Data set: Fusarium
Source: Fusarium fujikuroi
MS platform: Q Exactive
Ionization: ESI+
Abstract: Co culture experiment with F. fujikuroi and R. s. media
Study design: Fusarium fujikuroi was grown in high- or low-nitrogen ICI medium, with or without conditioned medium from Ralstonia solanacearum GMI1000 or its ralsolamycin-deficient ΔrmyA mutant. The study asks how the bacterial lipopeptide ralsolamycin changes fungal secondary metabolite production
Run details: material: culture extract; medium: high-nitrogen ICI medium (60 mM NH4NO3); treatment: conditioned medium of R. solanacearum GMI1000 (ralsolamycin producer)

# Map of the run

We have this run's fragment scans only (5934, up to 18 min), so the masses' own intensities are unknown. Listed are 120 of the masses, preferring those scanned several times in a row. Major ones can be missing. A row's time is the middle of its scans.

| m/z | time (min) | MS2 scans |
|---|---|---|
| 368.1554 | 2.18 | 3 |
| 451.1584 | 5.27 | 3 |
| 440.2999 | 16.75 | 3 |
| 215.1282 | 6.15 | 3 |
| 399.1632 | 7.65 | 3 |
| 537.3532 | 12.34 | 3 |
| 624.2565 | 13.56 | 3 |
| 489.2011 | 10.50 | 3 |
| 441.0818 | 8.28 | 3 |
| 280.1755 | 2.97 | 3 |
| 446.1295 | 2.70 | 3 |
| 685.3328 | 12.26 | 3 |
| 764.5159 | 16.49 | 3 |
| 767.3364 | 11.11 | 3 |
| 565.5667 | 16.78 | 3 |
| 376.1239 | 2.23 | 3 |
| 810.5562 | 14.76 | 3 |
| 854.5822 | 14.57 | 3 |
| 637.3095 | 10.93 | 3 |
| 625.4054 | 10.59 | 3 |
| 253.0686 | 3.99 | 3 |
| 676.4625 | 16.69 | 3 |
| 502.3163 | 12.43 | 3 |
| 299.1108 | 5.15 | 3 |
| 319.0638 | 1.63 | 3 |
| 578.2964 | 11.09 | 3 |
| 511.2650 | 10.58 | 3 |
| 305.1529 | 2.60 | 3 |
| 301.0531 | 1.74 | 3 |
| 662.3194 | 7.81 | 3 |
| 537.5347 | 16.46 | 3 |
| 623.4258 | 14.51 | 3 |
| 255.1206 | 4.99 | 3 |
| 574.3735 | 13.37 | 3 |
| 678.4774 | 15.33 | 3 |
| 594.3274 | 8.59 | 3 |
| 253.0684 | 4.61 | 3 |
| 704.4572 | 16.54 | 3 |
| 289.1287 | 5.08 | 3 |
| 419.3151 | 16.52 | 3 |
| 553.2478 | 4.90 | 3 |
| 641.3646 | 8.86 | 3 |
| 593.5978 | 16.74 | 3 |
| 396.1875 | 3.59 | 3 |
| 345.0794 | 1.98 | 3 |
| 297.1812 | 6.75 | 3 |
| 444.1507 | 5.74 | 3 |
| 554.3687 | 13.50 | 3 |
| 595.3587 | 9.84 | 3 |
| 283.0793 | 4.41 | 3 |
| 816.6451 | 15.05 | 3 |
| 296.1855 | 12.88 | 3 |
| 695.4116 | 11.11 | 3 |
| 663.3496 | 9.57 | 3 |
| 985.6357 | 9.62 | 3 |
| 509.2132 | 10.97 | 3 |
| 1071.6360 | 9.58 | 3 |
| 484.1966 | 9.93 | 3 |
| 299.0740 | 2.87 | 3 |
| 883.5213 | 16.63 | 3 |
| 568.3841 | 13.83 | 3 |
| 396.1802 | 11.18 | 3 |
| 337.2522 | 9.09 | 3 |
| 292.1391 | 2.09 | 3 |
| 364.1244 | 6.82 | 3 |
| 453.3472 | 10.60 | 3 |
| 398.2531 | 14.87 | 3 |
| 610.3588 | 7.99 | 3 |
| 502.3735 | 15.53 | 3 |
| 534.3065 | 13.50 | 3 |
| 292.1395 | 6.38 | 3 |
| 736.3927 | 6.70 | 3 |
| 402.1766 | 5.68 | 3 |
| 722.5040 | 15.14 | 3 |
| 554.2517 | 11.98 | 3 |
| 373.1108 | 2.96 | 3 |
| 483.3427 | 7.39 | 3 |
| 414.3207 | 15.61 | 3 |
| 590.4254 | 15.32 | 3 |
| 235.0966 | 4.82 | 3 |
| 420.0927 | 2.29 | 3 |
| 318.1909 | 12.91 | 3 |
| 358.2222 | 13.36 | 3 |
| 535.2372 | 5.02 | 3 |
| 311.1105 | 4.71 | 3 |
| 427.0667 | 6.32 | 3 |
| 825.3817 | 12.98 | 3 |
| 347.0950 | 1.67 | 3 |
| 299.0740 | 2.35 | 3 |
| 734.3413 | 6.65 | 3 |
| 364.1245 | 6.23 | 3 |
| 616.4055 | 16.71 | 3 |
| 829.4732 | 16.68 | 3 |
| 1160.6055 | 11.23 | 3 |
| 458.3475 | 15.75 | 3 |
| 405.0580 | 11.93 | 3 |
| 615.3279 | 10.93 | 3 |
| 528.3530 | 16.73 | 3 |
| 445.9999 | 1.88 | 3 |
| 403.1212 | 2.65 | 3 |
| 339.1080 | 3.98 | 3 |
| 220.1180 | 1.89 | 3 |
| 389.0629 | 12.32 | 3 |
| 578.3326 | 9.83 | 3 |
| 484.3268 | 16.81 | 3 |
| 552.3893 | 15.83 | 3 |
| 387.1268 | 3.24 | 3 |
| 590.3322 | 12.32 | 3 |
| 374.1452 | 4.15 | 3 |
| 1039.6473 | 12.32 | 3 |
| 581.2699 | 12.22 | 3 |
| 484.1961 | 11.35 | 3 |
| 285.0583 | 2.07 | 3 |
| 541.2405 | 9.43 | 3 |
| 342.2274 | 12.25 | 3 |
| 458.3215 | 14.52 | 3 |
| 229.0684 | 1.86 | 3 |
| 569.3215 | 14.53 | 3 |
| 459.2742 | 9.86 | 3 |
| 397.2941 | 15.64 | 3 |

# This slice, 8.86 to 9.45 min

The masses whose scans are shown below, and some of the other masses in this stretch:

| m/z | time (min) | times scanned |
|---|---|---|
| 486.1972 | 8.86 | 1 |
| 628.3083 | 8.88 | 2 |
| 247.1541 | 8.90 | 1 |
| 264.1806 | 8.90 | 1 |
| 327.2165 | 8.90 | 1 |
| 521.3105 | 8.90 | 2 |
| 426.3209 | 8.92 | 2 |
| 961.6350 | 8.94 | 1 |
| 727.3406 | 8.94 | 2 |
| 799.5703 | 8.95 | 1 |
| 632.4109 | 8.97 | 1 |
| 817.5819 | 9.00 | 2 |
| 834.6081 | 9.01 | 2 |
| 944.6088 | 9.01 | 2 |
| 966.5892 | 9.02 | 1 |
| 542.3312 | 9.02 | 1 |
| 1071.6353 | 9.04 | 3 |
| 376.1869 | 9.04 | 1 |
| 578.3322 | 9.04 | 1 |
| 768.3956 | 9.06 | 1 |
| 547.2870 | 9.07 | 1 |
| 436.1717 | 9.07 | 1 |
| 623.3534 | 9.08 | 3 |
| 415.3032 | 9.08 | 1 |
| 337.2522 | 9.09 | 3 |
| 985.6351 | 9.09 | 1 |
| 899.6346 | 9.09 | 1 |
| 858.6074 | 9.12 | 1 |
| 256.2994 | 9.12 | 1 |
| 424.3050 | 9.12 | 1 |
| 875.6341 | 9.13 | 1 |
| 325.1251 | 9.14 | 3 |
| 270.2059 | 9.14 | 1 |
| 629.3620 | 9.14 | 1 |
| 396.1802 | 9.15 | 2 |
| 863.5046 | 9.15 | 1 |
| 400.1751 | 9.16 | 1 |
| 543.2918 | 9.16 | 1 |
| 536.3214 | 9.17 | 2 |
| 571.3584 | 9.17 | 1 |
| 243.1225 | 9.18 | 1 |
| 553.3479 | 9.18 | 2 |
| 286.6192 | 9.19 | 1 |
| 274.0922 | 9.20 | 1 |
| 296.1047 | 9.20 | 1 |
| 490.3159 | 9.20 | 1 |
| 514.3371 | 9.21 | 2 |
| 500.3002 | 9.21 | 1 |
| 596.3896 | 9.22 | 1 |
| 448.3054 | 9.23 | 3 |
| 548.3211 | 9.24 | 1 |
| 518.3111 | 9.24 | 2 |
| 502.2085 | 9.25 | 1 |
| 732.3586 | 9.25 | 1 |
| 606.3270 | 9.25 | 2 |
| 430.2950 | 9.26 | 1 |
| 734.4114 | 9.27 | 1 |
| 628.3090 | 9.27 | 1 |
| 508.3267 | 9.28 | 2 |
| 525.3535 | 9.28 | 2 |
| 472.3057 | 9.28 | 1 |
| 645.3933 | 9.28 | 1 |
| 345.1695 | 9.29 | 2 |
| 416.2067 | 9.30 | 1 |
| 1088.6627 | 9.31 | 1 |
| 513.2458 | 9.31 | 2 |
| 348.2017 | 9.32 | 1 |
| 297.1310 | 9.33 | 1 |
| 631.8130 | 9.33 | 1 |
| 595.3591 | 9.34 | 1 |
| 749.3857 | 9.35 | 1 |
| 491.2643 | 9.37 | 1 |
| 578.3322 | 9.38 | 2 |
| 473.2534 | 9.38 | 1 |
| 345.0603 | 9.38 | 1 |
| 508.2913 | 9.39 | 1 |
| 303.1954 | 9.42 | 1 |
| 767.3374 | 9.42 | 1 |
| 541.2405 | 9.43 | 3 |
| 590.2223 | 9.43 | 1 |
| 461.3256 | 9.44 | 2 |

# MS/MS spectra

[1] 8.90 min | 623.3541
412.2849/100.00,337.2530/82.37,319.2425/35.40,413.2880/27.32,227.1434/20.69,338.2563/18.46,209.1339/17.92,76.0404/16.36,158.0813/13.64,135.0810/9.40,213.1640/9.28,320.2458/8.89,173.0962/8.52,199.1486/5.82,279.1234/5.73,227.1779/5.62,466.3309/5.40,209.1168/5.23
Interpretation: By mass alone: 135.0810 C9H11O+. Formula candidates: C32H51N2O10+, score 0.13.

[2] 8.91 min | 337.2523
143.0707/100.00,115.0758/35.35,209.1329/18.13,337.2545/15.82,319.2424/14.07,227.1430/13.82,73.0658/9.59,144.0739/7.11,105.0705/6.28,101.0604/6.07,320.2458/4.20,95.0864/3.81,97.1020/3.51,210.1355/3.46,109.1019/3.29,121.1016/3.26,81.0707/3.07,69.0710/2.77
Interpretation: Ion formula C24H33O+; adduct and structure open. Possibly formed in the source. Much of the strong signal is not assigned to this ion.

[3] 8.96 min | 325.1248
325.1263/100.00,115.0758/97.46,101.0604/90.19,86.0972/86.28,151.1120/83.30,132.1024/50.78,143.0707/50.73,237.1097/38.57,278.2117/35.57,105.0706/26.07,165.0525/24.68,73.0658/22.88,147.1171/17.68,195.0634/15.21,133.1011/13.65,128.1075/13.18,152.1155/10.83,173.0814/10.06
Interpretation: By mass alone: 147.1171 C11H15+, 133.1011 C10H13+, 132.1024 C6H14NO2+, 115.0758 C6H11O2+, 105.0706 C8H9+, 101.0604 C5H9O2+, 86.0972 C5H12N+. Commonly read as 86.0972 (leucine or isoleucine immonium), though other structures fit.

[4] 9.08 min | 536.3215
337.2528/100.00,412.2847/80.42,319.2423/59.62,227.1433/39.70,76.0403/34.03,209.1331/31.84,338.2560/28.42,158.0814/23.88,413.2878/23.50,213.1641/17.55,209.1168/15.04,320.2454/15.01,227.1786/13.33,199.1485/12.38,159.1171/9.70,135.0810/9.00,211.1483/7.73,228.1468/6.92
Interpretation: By mass alone: 159.1171 C12H15+, 135.0810 C9H11O+. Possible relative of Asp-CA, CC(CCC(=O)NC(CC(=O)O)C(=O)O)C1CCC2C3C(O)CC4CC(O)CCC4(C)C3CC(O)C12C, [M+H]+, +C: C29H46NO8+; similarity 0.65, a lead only.

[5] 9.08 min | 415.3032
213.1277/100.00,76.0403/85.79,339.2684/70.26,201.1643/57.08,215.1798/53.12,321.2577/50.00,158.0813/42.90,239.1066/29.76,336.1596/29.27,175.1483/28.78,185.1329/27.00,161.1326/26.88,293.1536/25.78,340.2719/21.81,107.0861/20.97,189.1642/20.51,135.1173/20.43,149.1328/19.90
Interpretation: By mass alone: 161.1326 C12H17+, 149.1328 C11H17+, 135.1173 C10H15+, 107.0861 C8H11+.

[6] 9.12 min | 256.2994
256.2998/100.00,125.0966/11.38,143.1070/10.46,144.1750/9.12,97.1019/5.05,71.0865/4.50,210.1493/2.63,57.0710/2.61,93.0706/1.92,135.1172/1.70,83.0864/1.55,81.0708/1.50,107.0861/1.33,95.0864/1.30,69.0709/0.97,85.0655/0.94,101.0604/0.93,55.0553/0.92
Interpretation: Best ion formula, uncertain: C17H38N+.

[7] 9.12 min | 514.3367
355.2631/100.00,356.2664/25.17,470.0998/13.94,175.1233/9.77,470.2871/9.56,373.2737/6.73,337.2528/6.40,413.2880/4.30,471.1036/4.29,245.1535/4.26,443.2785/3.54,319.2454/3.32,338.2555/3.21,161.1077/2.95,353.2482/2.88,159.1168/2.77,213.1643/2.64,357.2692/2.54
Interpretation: Ion C27H48NO8+, likely [M+NH4]+ of C27H44O8; structure open. Likely class: Steroids and steroid derivatives.
Peaks: m/z 245.1535 C16H21O2+; m/z 337.2528 C24H33O+; m/z 355.2631 C24H35O2+; m/z 373.2737 C24H37O3+
Candidates for C27H44O8 [M+NH4]+, with the chance of each: CC(CCC(=O)OC(=O)C(O)CO)C1CCC2C3C(O)CC4CC(O)CCC4(C)C3CC(O)C12C (7%); CC(CCC(=O)O)C1CCC2C3C(O)CC4CC(OC(=O)OCCO)CCC4(C)C3CC(O)C12C (in silico) (4%); not listed (89%)

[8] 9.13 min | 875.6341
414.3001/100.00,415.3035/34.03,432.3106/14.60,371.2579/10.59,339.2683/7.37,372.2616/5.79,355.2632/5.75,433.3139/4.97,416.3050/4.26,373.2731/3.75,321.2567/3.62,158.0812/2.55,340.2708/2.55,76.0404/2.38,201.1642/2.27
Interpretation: Best ion formula, uncertain: C50H87N2O10+. This ion alone may not settle the call.
Peaks: m/z 339.2683 C24H35O+; m/z 355.2632 C24H35O2+; m/z 371.2579 C24H35O3+; m/z 414.3001 C26H40NO3+; m/z 432.3106 C26H42NO4+

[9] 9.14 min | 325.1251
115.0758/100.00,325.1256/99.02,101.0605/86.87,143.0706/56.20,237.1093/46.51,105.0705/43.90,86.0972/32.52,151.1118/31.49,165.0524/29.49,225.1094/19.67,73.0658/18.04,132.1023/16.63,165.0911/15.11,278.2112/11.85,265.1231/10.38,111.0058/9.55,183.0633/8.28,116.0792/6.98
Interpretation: By mass alone: 132.1023 C6H14NO2+, 115.0758 C6H11O2+, 105.0705 C8H9+, 101.0605 C5H9O2+, 86.0972 C5H12N+. Commonly read as 86.0972 (leucine or isoleucine immonium), though other structures fit.

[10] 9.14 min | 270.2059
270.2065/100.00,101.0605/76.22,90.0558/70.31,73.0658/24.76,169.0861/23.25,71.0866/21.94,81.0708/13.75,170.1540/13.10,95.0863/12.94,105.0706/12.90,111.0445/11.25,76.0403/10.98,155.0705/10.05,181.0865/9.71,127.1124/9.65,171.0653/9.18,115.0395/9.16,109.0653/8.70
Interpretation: Ion C15H28NO3+, likely [M+H]+ of C15H27NO3; structure open.
Peaks: m/z 71.0866 C5H11+; m/z 73.0658 C4H9O+; m/z 76.0403 C2H6NO2+; m/z 81.0708 C6H9+; m/z 90.0558 C3H8NO2+; m/z 95.0863 C7H11+; m/z 101.0605 C5H9O2+; m/z 105.0706 C8H9+; m/z 109.0653 C7H9O+; m/z 111.0445 C6H7O2+; m/z 115.0395 C5H7O3+; m/z 127.1124 C8H15O+; m/z 155.0705 C8H11O3+; m/z 169.0861 C9H13O3+; m/z 170.1540 C10H20NO+; m/z 270.2065 precursor

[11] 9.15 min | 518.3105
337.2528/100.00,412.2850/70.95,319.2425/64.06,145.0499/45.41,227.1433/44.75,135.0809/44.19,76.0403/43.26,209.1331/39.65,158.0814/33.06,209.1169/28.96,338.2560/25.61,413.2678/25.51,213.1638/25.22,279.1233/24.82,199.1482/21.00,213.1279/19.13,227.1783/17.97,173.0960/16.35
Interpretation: By mass alone: 135.0809 C9H11O+, 76.0403 C2H6NO2+.

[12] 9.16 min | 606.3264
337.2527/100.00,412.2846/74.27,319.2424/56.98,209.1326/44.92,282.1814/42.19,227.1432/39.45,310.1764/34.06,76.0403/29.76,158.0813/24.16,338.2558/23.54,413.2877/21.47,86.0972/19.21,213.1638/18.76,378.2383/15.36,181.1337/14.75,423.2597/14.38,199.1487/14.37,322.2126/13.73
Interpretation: Ion C32H48NO10+, likely [M+H-2H2O]+ of C32H51NO12; structure open.
Peaks: m/z 76.0403 C2H6NO2+; m/z 86.0972 C5H12N+; m/z 158.0813 C7H12NO3+; m/z 199.1487 C15H19+; m/z 209.1326 C16H17+; m/z 213.1638 C16H21+; m/z 227.1432 C16H19O+; m/z 319.2424 C24H31+; m/z 337.2527 C24H33O+; m/z 412.2846 C26H38NO3+; m/z 423.2597 C20H39O9+

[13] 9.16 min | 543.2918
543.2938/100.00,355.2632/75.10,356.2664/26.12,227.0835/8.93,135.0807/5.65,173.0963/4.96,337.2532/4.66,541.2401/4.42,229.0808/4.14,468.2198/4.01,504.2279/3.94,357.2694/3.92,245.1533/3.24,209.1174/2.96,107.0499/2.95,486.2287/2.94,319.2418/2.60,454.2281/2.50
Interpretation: Ion C29H44NaO8+, likely [M+Na]+ of C29H44O8; structure open. Likely class: Benzene and substituted derivatives. This ion alone may not settle the call.
Peaks: m/z 135.0807 C9H11O+; m/z 173.0963 C12H13O+; m/z 337.2532 C24H33O+; m/z 543.2938 precursor

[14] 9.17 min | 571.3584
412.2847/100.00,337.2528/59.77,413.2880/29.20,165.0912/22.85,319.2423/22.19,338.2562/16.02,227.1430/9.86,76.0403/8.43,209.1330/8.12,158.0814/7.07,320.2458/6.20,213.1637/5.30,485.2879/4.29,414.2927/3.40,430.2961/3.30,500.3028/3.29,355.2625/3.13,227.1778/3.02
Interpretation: Best ion formula, uncertain: C29H51N2O9+.

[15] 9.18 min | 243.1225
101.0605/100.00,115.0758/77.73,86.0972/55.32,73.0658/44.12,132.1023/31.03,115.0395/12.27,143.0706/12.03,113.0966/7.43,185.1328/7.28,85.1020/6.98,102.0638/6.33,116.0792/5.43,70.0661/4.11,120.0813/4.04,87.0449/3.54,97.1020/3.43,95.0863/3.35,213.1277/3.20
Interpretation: By mass alone: 132.1023 C6H14NO2+, 115.0758 C6H11O2+, 115.0395 C5H7O3+, 113.0966 C7H13O+, 101.0605 C5H9O2+, 86.0972 C5H12N+, 85.1020 C6H13+. Commonly read as 86.0972 (leucine or isoleucine immonium), though other structures fit.

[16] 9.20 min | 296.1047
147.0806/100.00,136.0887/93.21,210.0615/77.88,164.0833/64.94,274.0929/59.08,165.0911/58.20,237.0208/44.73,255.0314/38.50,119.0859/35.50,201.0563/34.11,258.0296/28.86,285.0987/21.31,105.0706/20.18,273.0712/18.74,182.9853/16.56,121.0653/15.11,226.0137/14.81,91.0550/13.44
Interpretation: By mass alone: 121.0653 C8H9O+, 119.0859 C9H11+, 105.0706 C8H9+, 91.0550 C7H7+.

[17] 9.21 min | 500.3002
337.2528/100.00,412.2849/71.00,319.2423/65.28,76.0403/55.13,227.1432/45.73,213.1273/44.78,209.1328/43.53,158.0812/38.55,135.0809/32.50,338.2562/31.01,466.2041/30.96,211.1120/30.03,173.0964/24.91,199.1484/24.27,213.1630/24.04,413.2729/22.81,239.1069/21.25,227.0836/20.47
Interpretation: Formula candidates: C29H42NO6+, score 0.79. If C29H42NO6+: fragment formulas: 412.2849 C26H38NO3+, 337.2528 C24H33O+, 319.2423 C24H31+, 239.1069 C16H15O2+, 227.1432 C16H19O+, 213.1273 C15H17O+, 211.1120 C15H15O+, 209.1328 C16H17+, 199.1484 C15H19+, 173.0964 C12H13O+, 158.0812 C7H12NO3+, 135.0809 C9H11O+, 76.0403 C2H6NO2+.

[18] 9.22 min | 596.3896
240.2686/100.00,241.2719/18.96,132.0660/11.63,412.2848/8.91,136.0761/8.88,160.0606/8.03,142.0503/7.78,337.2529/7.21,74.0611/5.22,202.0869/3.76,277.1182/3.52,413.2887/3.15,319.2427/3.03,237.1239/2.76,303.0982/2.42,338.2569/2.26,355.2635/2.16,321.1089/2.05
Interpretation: By mass alone: 142.0503 C6H8NO3+, 136.0761 C8H10NO+, 132.0660 C5H10NO3+. Formula candidates: C31H54N3O8+, score 0.31.

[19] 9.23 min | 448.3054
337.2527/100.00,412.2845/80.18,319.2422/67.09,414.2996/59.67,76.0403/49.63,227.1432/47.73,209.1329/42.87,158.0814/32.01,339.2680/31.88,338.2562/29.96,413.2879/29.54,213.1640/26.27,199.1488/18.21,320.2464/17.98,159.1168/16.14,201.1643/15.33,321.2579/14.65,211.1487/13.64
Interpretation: Ion formula C26H42NO5+; adduct and structure open. Likely class: Steroids and steroid derivatives.
Peaks: m/z 76.0403 C2H6NO2+; m/z 158.0814 C7H12NO3+; m/z 159.1168 C12H15+; m/z 199.1488 C15H19+; m/z 201.1643 C15H21+; m/z 209.1329 C16H17+; m/z 211.1487 C16H19+; m/z 213.1640 C16H21+; m/z 227.1432 C16H19O+; m/z 319.2422 C24H31+; m/z 321.2579 C24H33+; m/z 337.2527 C24H33O+; m/z 339.2680 C24H35O+; m/z 412.2845 C26H38NO3+ loss of 2 H2O

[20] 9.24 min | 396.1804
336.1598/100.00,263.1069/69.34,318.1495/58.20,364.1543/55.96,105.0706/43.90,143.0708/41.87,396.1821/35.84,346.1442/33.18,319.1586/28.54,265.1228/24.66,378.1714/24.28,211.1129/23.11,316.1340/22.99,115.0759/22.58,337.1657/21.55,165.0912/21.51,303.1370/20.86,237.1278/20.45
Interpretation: Ion C23H26NO5+, likely [M+H]+ of C23H25NO5; structure open.
Peaks: m/z 105.0706 C8H9+; m/z 115.0759 C6H11O2+; m/z 165.0912 C10H13O2+; m/z 211.1129 C15H15O+; m/z 237.1278 C17H17O+; m/z 263.1069 C18H15O2+; m/z 265.1228 C18H17O2+; m/z 316.1340 C21H18NO2+; m/z 318.1495 C21H20NO2+ loss of C2H6O3; m/z 319.1586 C21H21NO2+•; m/z 336.1598 C21H22NO3+ loss of C2H4O2; m/z 346.1442 C22H20NO3+; m/z 364.1543 C22H22NO4+ loss of CH4O; m/z 378.1714 C23H24NO4+ loss of H2O; m/z 396.1821 precursor

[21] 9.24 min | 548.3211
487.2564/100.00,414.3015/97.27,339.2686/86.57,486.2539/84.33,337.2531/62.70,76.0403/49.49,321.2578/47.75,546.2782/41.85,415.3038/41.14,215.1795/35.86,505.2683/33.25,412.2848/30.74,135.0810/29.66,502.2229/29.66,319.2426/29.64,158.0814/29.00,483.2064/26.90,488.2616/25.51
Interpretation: Best ion formula, uncertain: C30H46NO8+.
Peaks: m/z 135.0810 C9H11O+; m/z 158.0814 C7H12NO3+; m/z 215.1795 C16H23+; m/z 319.2426 C24H31+; m/z 321.2578 C24H33+; m/z 337.2531 C24H33O+; m/z 339.2686 C24H35O+; m/z 412.2848 C26H38NO3+; m/z 414.3015 C26H40NO3+; m/z 487.2564 C27H37NO7+•; m/z 505.2683 C27H39NO8+•

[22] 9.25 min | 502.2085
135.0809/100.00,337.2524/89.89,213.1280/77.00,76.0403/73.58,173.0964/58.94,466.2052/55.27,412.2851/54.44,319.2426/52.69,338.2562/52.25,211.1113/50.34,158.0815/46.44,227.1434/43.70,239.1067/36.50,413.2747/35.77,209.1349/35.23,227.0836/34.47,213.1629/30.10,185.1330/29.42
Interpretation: Ion C26H32NO9+, likely [M+H]+ of C26H31NO9; structure open. This scan alone may not settle the call.
Peaks: m/z 76.0403 C2H6NO2+; m/z 135.0809 C9H11O+; m/z 158.0815 C7H12NO3+; m/z 173.0964 C12H13O+; m/z 185.1330 C14H17+; m/z 213.1280 C15H17O+; m/z 227.1434 C16H19O+; m/z 239.1067 C16H15O2+

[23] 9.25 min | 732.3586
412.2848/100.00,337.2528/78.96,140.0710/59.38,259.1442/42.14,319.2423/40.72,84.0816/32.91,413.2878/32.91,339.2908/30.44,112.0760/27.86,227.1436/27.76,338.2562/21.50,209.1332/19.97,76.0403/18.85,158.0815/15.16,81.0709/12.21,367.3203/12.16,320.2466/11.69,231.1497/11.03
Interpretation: By mass alone: 158.0815 C7H12NO3+, 140.0710 C7H10NO2+, 112.0760 C6H10NO+, 84.0816 C5H10N+. Commonly read as 84.0816 (lysine or pipecolate immonium), though other structures fit.

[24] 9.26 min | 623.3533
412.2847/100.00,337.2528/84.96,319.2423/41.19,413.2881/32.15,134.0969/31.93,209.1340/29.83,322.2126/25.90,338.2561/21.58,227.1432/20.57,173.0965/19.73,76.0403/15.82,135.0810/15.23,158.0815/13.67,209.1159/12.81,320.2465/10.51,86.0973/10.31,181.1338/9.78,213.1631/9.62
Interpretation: Best ion formula, uncertain: C32H51N2O10+. This ion alone may not settle the call.
Peaks: m/z 76.0403 C2H6NO2+; m/z 86.0973 C5H12N+; m/z 134.0969 C9H12N+; m/z 135.0810 C9H11O+; m/z 158.0815 C7H12NO3+; m/z 173.0965 C12H13O+; m/z 181.1338 C10H17N2O+; m/z 209.1340 C16H17+; m/z 227.1432 C16H19O+; m/z 319.2423 C24H31+; m/z 337.2528 C24H33O+; m/z 412.2847 C26H38NO3+

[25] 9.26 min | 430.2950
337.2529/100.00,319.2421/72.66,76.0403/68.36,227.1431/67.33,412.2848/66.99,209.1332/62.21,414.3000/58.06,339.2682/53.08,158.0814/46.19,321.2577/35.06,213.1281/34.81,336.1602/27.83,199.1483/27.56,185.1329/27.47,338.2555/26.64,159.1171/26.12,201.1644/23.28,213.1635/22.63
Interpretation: [M+H-2H2O]+ of C26H43NO6: glycocholic acid, CC(CCC(=O)NCC(=O)O)C1CCC2C3C(O)CC4CC(O)CCC4(C)C3CC(O)C12C, or an isomer much like it.
Peaks: m/z 76.0403 C2H6NO2+; m/z 158.0814 C7H12NO3+; m/z 159.1171 C12H15+; m/z 185.1329 C14H17+; m/z 199.1483 C15H19+; m/z 201.1644 C15H21+; m/z 209.1332 C16H17+; m/z 213.1281 C15H17O+; m/z 227.1431 C16H19O+; m/z 319.2421 C24H31+; m/z 321.2577 C24H33+; m/z 337.2529 C24H33O+ loss of C2H7NO3; m/z 339.2682 C24H35O+ loss of C2H5NO3; m/z 412.2848 C26H38NO3+ loss of H2O
Candidates for C26H43NO6 [M+H-2H2O]+, with the chance of each: glycocholic acid, CC(CCC(=O)NCC(=O)O)C1CCC2C3C(O)CC4CC(O)CCC4(C)C3CC(O)C12C (31%); CC(CCC(=O)NCC(=O)O)C1CCC2C3(O)CCC4CC(O)CCC4(C)C3CC(O)C12C (7%); not listed (62%)

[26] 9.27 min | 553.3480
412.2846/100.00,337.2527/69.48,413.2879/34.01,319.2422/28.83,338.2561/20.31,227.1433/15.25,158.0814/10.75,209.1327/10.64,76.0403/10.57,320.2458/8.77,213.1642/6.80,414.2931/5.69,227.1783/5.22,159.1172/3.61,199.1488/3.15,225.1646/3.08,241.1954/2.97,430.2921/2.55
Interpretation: Best ion formula, uncertain: C29H49N2O8+.
Peaks: m/z 76.0403 C2H6NO2+; m/z 158.0814 C7H12NO3+; m/z 209.1327 C16H17+; m/z 213.1642 C16H21+; m/z 227.1433 C16H19O+; m/z 412.2846 C26H38NO3+

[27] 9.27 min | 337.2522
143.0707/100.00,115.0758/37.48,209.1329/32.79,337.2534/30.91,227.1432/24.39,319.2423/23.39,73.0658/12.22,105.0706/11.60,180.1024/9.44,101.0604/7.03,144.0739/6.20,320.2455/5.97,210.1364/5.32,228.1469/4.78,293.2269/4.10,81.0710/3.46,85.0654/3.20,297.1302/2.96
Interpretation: Best ion formula, uncertain: C24H33O+. The call may need more than this one scan. Much of the strong signal is not assigned to this ion.

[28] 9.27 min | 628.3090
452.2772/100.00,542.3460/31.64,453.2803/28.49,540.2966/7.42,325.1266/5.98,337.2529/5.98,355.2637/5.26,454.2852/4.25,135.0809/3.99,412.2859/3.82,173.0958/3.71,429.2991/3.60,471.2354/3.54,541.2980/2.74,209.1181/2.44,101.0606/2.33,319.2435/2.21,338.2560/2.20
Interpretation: Best ion formula, uncertain: C32H47NNaO10+. This ion alone may not settle the call.
Peaks: m/z 325.1266 C14H22NaO7+; m/z 337.2529 C24H33O+; m/z 355.2637 C24H35O2+; m/z 452.2772 C26H39NNaO4+

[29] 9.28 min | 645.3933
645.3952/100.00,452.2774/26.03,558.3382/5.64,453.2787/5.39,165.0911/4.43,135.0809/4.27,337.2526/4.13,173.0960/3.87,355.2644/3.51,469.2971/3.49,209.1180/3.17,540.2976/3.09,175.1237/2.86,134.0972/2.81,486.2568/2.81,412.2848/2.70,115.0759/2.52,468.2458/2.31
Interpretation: By mass alone: 135.0809 C9H11O+, 134.0972 C9H12N+, 115.0759 C6H11O2+.

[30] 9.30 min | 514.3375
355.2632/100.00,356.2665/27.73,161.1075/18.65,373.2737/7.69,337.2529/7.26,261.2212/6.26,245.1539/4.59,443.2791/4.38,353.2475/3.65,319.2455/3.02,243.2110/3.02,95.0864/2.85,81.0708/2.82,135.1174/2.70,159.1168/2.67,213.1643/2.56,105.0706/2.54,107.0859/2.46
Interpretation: Ion C27H48NO8+, likely [M+NH4]+ of C27H44O8; structure open.
Peaks: m/z 245.1539 C16H21O2+; m/z 261.2212 C18H29O+; m/z 337.2529 C24H33O+; m/z 355.2632 C24H35O2+; m/z 373.2737 C24H37O3+; m/z 443.2791 C27H39O5+
Candidates for C27H44O8 [M+NH4]+, with the chance of each: CC(CCC(=O)OC(=O)C(O)CO)C1CCC2C3C(O)CC4CC(O)CCC4(C)C3CC(O)C12C (7%); CC(CCC(=O)O)C1CCC2C3C(O)CC4CC(OC(=O)OCCO)CCC4(C)C3CC(O)C12C (in silico) (4%); not listed (89%)

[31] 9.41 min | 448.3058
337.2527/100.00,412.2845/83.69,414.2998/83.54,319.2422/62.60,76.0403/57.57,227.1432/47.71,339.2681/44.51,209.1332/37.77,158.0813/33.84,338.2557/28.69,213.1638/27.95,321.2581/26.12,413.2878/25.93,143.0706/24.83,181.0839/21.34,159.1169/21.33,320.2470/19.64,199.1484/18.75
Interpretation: Ion formula C26H42NO5+; adduct and structure open.
Peaks: m/z 76.0403 C2H6NO2+; m/z 158.0813 C7H12NO3+; m/z 159.1169 C12H15+; m/z 199.1484 C15H19+; m/z 209.1332 C16H17+; m/z 213.1638 C16H21+; m/z 227.1432 C16H19O+; m/z 319.2422 C24H31+; m/z 321.2581 C24H33+; m/z 337.2527 C24H33O+; m/z 339.2681 C24H35O+; m/z 412.2845 C26H38NO3+ loss of 2 H2O

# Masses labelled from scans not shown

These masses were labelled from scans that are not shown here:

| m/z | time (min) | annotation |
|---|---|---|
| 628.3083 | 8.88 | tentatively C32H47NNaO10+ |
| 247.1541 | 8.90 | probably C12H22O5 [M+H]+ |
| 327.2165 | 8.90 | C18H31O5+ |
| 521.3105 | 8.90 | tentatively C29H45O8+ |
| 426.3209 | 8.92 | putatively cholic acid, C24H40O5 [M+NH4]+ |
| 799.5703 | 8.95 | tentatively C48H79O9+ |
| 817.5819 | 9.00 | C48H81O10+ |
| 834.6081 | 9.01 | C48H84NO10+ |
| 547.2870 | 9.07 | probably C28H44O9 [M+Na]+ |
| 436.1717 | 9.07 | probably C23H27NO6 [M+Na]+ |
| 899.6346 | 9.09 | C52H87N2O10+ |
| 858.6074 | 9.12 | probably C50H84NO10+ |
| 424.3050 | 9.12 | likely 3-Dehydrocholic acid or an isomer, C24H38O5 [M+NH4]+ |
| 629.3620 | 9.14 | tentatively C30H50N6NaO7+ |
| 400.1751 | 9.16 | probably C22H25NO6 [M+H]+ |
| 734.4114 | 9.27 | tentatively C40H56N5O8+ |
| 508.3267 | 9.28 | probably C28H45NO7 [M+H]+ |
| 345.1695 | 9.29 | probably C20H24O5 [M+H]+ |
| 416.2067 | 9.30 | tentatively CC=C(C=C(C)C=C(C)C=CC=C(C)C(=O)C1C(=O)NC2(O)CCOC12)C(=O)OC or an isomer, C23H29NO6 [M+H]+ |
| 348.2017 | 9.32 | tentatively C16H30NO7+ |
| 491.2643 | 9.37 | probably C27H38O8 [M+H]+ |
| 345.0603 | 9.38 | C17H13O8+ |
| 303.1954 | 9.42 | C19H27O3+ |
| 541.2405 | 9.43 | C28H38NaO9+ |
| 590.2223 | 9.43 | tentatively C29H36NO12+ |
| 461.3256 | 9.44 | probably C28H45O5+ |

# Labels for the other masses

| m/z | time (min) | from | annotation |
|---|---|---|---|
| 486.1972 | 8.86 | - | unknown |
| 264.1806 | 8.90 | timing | probably [M+NH4]+ of the molecule that gives 247.1541 (C12H22O5) |
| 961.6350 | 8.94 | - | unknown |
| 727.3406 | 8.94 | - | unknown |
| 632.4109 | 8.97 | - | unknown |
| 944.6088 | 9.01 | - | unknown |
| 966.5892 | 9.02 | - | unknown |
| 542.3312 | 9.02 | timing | probably [M+NH4]+ of the molecule that gives 547.2870 (C28H44O9) |
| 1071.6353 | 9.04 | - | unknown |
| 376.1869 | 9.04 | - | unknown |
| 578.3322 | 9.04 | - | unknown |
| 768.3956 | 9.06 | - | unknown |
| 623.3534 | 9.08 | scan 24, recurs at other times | tentatively C32H51N2O10+ (perhaps background, or a peak's tail) |
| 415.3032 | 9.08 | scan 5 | unknown |
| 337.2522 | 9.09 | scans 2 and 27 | probably C24H33O+ (the spectrum may be mixed) |
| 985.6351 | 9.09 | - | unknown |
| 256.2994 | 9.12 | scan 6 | tentatively C17H38N+ |
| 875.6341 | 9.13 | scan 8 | tentatively C50H87N2O10+ |
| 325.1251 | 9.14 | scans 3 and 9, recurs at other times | unknown (perhaps background, or a peak's tail) |
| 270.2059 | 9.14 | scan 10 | probably C15H27NO3 [M+H]+ |
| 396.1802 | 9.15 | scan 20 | probably C23H25NO5 [M+H]+ |
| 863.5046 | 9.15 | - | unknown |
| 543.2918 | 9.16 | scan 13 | probably C29H44O8 [M+Na]+ |
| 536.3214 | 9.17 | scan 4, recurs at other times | unknown (perhaps background, or a peak's tail) |
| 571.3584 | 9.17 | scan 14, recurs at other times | tentatively C29H51N2O9+ (perhaps background, or a peak's tail) |
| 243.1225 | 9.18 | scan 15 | unknown |
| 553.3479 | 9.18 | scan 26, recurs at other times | tentatively C29H49N2O8+ (perhaps background, or a peak's tail) |
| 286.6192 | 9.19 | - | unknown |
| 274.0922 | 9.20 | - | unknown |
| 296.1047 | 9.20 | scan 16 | unknown |
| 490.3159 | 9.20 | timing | probably [M+H-H2O]+ of the molecule that gives 508.3267 (C28H45NO7) |
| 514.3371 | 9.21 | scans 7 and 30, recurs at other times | probably C27H44O8 [M+NH4]+ (perhaps background, or a peak's tail) |
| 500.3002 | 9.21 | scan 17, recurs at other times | unknown (perhaps background, or a peak's tail) |
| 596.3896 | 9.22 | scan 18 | unknown |
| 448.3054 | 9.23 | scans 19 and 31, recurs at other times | C26H42NO5+ (perhaps background, or a peak's tail) |
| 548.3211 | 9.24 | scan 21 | tentatively C30H46NO8+ |
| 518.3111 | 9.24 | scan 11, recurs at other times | unknown (perhaps background, or a peak's tail) |
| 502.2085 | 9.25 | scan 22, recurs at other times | probably C26H31NO9 [M+H]+ (perhaps background, or a peak's tail) |
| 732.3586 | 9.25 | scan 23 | unknown |
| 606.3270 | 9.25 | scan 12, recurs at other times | probably C32H51NO12 [M+H-2H2O]+ (perhaps background, or a peak's tail) |
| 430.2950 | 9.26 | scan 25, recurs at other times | glycocholic acid or an isomer, C26H43NO6 [M+H-2H2O]+ (perhaps background, or a peak's tail) |
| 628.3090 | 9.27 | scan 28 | tentatively C32H47NNaO10+ |
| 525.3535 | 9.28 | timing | probably [M+NH4]+ of the molecule that gives 508.3267 (C28H45NO7) |
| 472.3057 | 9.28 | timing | probably [M+H-2H2O]+ of the molecule that gives 508.3267 (C28H45NO7) |
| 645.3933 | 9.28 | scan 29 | unknown |
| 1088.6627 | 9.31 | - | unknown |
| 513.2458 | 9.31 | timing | probably [M+Na]+ of the molecule that gives 491.2643 (C27H38O8) |
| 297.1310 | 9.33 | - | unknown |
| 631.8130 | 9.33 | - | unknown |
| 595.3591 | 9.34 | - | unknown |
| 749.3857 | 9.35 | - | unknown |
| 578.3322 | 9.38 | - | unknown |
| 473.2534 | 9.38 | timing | probably [M+H-H2O]+ of the molecule that gives 491.2643 (C27H38O8) |
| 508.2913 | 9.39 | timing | probably [M+NH4]+ of the molecule that gives 491.2643 (C27H38O8) |
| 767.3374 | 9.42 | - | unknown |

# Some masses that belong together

- At 8.90 min, 2 masses probably come from one molecule, C12H22O5: 247.1541 [M+H]+ and 264.1806 [M+NH4]+.
- At 9.07 min, 2 masses probably come from one molecule, C28H44O9: 547.2870 [M+Na]+ and 542.3312 [M+NH4]+.
- At 9.28 min, 4 masses probably come from one molecule, C28H45NO7: 508.3267 [M+H]+, 525.3535 [M+NH4]+, 490.3159 [M+H-H2O]+ and 472.3057 [M+H-2H2O]+.
- At 9.37 min, 4 masses probably come from one molecule, C27H38O8: 491.2643 [M+H]+, 513.2458 [M+Na]+, 508.2913 [M+NH4]+ and 473.2534 [M+H-H2O]+.